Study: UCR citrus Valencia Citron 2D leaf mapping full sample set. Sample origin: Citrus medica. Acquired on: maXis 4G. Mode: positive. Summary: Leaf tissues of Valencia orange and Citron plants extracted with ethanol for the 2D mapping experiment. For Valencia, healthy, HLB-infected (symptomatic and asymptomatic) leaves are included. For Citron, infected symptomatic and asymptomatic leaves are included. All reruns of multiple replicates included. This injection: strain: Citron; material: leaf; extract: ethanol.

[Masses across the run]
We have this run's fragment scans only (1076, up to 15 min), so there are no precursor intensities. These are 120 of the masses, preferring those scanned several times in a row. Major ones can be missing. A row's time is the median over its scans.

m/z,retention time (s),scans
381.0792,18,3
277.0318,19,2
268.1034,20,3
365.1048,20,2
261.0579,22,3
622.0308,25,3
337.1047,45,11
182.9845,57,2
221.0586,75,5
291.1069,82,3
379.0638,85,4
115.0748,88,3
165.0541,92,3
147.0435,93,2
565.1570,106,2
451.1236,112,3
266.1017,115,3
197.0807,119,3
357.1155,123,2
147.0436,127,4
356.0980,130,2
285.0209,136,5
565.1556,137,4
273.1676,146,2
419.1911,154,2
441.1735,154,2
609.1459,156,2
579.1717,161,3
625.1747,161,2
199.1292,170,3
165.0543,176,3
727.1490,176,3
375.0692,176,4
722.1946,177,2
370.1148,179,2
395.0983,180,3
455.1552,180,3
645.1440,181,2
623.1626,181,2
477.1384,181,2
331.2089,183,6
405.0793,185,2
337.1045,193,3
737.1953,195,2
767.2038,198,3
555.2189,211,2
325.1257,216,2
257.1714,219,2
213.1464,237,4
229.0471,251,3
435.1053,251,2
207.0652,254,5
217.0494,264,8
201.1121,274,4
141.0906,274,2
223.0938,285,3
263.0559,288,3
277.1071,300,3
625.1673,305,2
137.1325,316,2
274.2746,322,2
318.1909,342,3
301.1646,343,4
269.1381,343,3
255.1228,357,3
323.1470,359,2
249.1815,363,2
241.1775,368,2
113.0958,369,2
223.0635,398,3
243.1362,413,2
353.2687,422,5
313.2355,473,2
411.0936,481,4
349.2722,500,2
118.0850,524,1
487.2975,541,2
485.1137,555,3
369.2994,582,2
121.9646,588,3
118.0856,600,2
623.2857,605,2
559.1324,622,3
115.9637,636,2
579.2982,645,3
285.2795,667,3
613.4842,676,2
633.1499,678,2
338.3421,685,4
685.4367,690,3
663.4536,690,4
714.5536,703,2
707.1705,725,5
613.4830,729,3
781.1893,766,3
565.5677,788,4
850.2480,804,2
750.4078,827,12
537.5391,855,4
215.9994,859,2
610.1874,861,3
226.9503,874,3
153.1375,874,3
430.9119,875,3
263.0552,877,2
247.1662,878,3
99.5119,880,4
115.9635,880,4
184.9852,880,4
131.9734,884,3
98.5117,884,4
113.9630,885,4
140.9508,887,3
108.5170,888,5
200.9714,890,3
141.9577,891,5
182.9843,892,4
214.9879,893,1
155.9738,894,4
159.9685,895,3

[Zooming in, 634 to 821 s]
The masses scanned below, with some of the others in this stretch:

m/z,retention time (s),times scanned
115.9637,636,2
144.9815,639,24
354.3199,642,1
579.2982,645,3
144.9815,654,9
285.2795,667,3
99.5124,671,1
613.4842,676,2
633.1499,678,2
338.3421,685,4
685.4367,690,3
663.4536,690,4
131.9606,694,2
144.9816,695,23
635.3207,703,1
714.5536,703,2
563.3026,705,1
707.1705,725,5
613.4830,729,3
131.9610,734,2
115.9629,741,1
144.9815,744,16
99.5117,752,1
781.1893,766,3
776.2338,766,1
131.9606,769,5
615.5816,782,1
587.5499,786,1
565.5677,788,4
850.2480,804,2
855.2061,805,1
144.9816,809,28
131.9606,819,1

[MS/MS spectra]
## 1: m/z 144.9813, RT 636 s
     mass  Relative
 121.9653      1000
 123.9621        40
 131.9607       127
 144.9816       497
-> Likely inorganic or metal-containing ion.

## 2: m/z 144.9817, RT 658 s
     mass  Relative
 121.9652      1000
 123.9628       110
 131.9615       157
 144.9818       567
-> Likely inorganic or metal-containing ion.

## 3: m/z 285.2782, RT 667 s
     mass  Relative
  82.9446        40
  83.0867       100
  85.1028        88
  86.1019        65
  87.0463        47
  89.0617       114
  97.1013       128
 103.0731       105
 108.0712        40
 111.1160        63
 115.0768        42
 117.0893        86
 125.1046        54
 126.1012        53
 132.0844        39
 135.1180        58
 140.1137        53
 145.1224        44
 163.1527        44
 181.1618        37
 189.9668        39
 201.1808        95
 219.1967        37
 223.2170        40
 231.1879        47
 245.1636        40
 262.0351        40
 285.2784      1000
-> Ion formula C18H37O2+; adduct and structure open.

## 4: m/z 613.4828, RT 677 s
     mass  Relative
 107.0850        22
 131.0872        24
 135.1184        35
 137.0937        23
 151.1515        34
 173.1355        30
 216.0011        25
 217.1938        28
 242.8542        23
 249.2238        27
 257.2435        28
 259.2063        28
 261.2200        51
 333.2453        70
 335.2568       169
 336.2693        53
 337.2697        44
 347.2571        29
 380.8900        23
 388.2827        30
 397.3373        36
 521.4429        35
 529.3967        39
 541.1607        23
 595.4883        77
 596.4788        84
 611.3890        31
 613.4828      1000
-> Likely formula C39H64O5 ([M+H]+, ion C39H65O5+).

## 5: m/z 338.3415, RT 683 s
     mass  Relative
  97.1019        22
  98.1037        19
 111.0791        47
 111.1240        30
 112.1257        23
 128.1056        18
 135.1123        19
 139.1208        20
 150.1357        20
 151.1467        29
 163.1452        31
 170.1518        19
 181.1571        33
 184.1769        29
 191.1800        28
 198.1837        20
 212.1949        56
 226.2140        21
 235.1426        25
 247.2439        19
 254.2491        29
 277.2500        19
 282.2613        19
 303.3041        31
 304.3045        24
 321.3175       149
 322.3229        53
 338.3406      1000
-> Ion formula C22H44NO+; adduct and structure open.

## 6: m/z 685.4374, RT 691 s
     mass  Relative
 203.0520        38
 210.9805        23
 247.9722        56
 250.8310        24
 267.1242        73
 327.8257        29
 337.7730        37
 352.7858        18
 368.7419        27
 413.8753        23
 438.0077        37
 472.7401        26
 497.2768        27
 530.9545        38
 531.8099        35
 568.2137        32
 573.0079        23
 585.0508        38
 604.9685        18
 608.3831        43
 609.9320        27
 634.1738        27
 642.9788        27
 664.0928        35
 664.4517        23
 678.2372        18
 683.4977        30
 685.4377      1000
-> Ion formula C42H63NaO4P+; adduct and structure open. Another ion of the same compound would help confirm this.

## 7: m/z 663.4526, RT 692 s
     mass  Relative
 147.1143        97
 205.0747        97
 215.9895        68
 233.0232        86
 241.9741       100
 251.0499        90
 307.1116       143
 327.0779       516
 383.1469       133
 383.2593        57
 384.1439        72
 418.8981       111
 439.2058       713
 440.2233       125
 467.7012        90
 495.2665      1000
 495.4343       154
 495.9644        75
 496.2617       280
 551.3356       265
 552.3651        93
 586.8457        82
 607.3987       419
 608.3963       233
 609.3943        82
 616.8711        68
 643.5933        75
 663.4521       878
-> Likely formula C42H63O4P ([M+H]+, ion C42H64O4P+).

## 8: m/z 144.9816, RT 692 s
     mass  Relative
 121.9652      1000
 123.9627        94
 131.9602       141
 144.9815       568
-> Likely inorganic or metal-containing ion.

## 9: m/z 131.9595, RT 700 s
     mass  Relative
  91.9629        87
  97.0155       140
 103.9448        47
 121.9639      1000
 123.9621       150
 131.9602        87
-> Likely inorganic or metal-containing ion. This scan alone may not settle the call.

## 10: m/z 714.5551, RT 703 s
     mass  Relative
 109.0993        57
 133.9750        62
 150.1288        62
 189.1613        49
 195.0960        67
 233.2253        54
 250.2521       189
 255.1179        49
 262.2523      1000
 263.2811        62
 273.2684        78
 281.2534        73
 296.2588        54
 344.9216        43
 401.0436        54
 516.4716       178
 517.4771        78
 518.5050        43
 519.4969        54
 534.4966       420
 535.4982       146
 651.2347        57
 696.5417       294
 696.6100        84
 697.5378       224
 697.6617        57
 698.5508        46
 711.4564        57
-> A weak lead: HexCer 34:2;O3, C40H75NO9, [M+H]+.
Fragment ions:
- 233.2253 = C17H29+
- 250.2521 = C17H32N+
- 255.1179 = C20H15+
- 262.2523 = C18H32N+
- 296.2588 = C18H34NO2+
- 696.5417 = C40H74NO8+ (loss of H2O)

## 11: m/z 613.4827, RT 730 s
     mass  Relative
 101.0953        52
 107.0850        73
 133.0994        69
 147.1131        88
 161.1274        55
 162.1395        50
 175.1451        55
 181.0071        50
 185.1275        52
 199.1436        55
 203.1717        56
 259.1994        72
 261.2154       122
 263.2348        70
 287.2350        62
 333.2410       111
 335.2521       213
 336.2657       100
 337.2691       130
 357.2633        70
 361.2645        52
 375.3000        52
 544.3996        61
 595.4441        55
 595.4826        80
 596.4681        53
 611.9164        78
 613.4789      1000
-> Ion formula probably C39H65O5+.

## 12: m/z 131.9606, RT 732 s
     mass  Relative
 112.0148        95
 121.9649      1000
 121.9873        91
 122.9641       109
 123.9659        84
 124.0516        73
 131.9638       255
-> Likely inorganic or metal-containing ion. This scan alone may not settle the call.

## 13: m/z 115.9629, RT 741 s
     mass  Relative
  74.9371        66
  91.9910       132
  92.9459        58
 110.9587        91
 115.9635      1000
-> Likely inorganic or metal-containing ion. This scan alone may not settle the call.

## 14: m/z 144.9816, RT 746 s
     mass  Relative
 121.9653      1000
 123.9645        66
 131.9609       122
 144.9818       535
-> Likely inorganic or metal-containing ion.

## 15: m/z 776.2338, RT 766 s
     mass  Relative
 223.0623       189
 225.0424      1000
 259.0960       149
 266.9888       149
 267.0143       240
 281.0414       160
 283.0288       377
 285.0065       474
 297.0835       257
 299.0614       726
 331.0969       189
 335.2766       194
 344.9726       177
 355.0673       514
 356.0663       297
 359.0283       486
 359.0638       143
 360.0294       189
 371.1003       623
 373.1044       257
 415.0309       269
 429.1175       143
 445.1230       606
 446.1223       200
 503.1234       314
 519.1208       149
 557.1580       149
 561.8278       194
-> Likely siloxane background ion. This scan alone may not settle the call.

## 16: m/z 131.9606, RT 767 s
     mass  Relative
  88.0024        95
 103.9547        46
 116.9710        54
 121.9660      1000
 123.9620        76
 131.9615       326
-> Likely inorganic or metal-containing ion. This scan alone may not settle the call.

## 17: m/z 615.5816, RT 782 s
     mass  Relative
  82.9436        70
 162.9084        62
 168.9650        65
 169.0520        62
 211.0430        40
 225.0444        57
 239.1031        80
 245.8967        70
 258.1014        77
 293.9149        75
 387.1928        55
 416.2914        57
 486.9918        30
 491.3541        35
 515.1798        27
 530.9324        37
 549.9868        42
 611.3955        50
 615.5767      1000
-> Ion formula probably C38H76N2NaO2+. Another ion of the same compound would help confirm this.

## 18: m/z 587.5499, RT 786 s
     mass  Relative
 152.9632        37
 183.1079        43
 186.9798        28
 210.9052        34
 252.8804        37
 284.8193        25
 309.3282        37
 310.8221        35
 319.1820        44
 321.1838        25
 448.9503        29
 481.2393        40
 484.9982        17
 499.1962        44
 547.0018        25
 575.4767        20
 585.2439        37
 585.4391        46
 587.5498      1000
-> Ion formula C36H72N2NaO2+; adduct and structure open. Another ion of the same compound would help confirm this.

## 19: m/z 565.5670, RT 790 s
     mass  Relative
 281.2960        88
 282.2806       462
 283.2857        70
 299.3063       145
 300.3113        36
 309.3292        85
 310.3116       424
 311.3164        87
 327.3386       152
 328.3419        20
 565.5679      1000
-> Likely N-[2-(hexadecanoylamino)ethyl]octadecanamide, CCCCCCCCCCCCCCCCCC(=O)NCCNC(=O)CCCCCCCCCCCCCCC or a close isomer (C36H72N2O2, [M+H]+). Likely class: Fatty Acyls.
Fragment ions:
- 281.2960 = C18H37N2+
- 282.2806 = C18H36NO+
- 299.3063 = C18H39N2O+
- 310.3116 = C20H40NO+
- 327.3386 = C20H43N2O+
- 565.5679 = precursor

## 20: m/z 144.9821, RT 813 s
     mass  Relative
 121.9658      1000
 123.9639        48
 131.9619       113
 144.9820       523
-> Likely inorganic or metal-containing ion.

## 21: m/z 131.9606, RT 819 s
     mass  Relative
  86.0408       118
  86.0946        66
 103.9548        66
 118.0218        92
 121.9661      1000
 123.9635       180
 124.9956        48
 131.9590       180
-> Likely inorganic or metal-containing ion. This scan alone may not settle the call.

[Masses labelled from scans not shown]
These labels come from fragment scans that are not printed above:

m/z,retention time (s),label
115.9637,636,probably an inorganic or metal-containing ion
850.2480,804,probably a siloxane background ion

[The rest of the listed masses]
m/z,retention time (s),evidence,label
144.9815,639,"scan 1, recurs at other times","probably an inorganic or metal-containing ion (perhaps background, or a peak's tail)"
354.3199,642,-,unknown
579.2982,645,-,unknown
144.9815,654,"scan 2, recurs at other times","probably an inorganic or metal-containing ion (perhaps background, or a peak's tail)"
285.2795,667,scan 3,probably C18H37O2+
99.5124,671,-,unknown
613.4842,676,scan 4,probably C39H64O5 [M+H]+
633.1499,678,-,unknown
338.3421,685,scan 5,probably C22H44NO+
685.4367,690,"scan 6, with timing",probably [M+Na]+ of the molecule that gives 663.4536 (C42H63O4P)
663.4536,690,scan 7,probably C42H63O4P [M+H]+
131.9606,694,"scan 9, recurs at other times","probably an inorganic or metal-containing ion (perhaps background, or a peak's tail)"
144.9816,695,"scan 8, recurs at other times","probably an inorganic or metal-containing ion (perhaps background, or a peak's tail)"
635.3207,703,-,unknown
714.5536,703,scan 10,"tentatively HexCer 34:2;O3, C40H75NO9 [M+H]+"
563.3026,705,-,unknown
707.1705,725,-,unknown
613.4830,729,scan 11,tentatively C39H65O5+
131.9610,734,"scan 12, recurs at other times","probably an inorganic or metal-containing ion (perhaps background, or a peak's tail)"
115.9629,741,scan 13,probably an inorganic or metal-containing ion
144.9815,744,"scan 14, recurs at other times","probably an inorganic or metal-containing ion (perhaps background, or a peak's tail)"
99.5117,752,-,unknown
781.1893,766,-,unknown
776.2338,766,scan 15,probably a siloxane background ion
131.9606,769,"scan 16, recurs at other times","probably an inorganic or metal-containing ion (perhaps background, or a peak's tail)"
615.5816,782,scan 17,tentatively C38H76N2NaO2+
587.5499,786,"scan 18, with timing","probably [M+Na]+ of the molecule that gives 565.5677 (likely N-[2-(hexadecanoylamino)ethyl]octadecanamide or an isomer), usually a lab contaminant"
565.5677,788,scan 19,"likely N-[2-(hexadecanoylamino)ethyl]octadecanamide or an isomer, C36H72N2O2 [M+H]+, usually a lab contaminant"
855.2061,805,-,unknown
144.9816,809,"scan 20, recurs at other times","probably an inorganic or metal-containing ion (perhaps background, or a peak's tail)"
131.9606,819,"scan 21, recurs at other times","probably an inorganic or metal-containing ion (perhaps background, or a peak's tail)"

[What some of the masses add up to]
- At 690 s, 2 masses probably come from one molecule, C42H63O4P: 663.4536 [M+H]+ and 685.4367 [M+Na]+.
- At 788 s, 2 masses probably come from one molecule, likely N-[2-(hexadecanoylamino)ethyl]octadecanamide or an isomer (C36H72N2O2), usually a lab contaminant: 565.5677 [M+H]+ and 587.5499 [M+Na]+.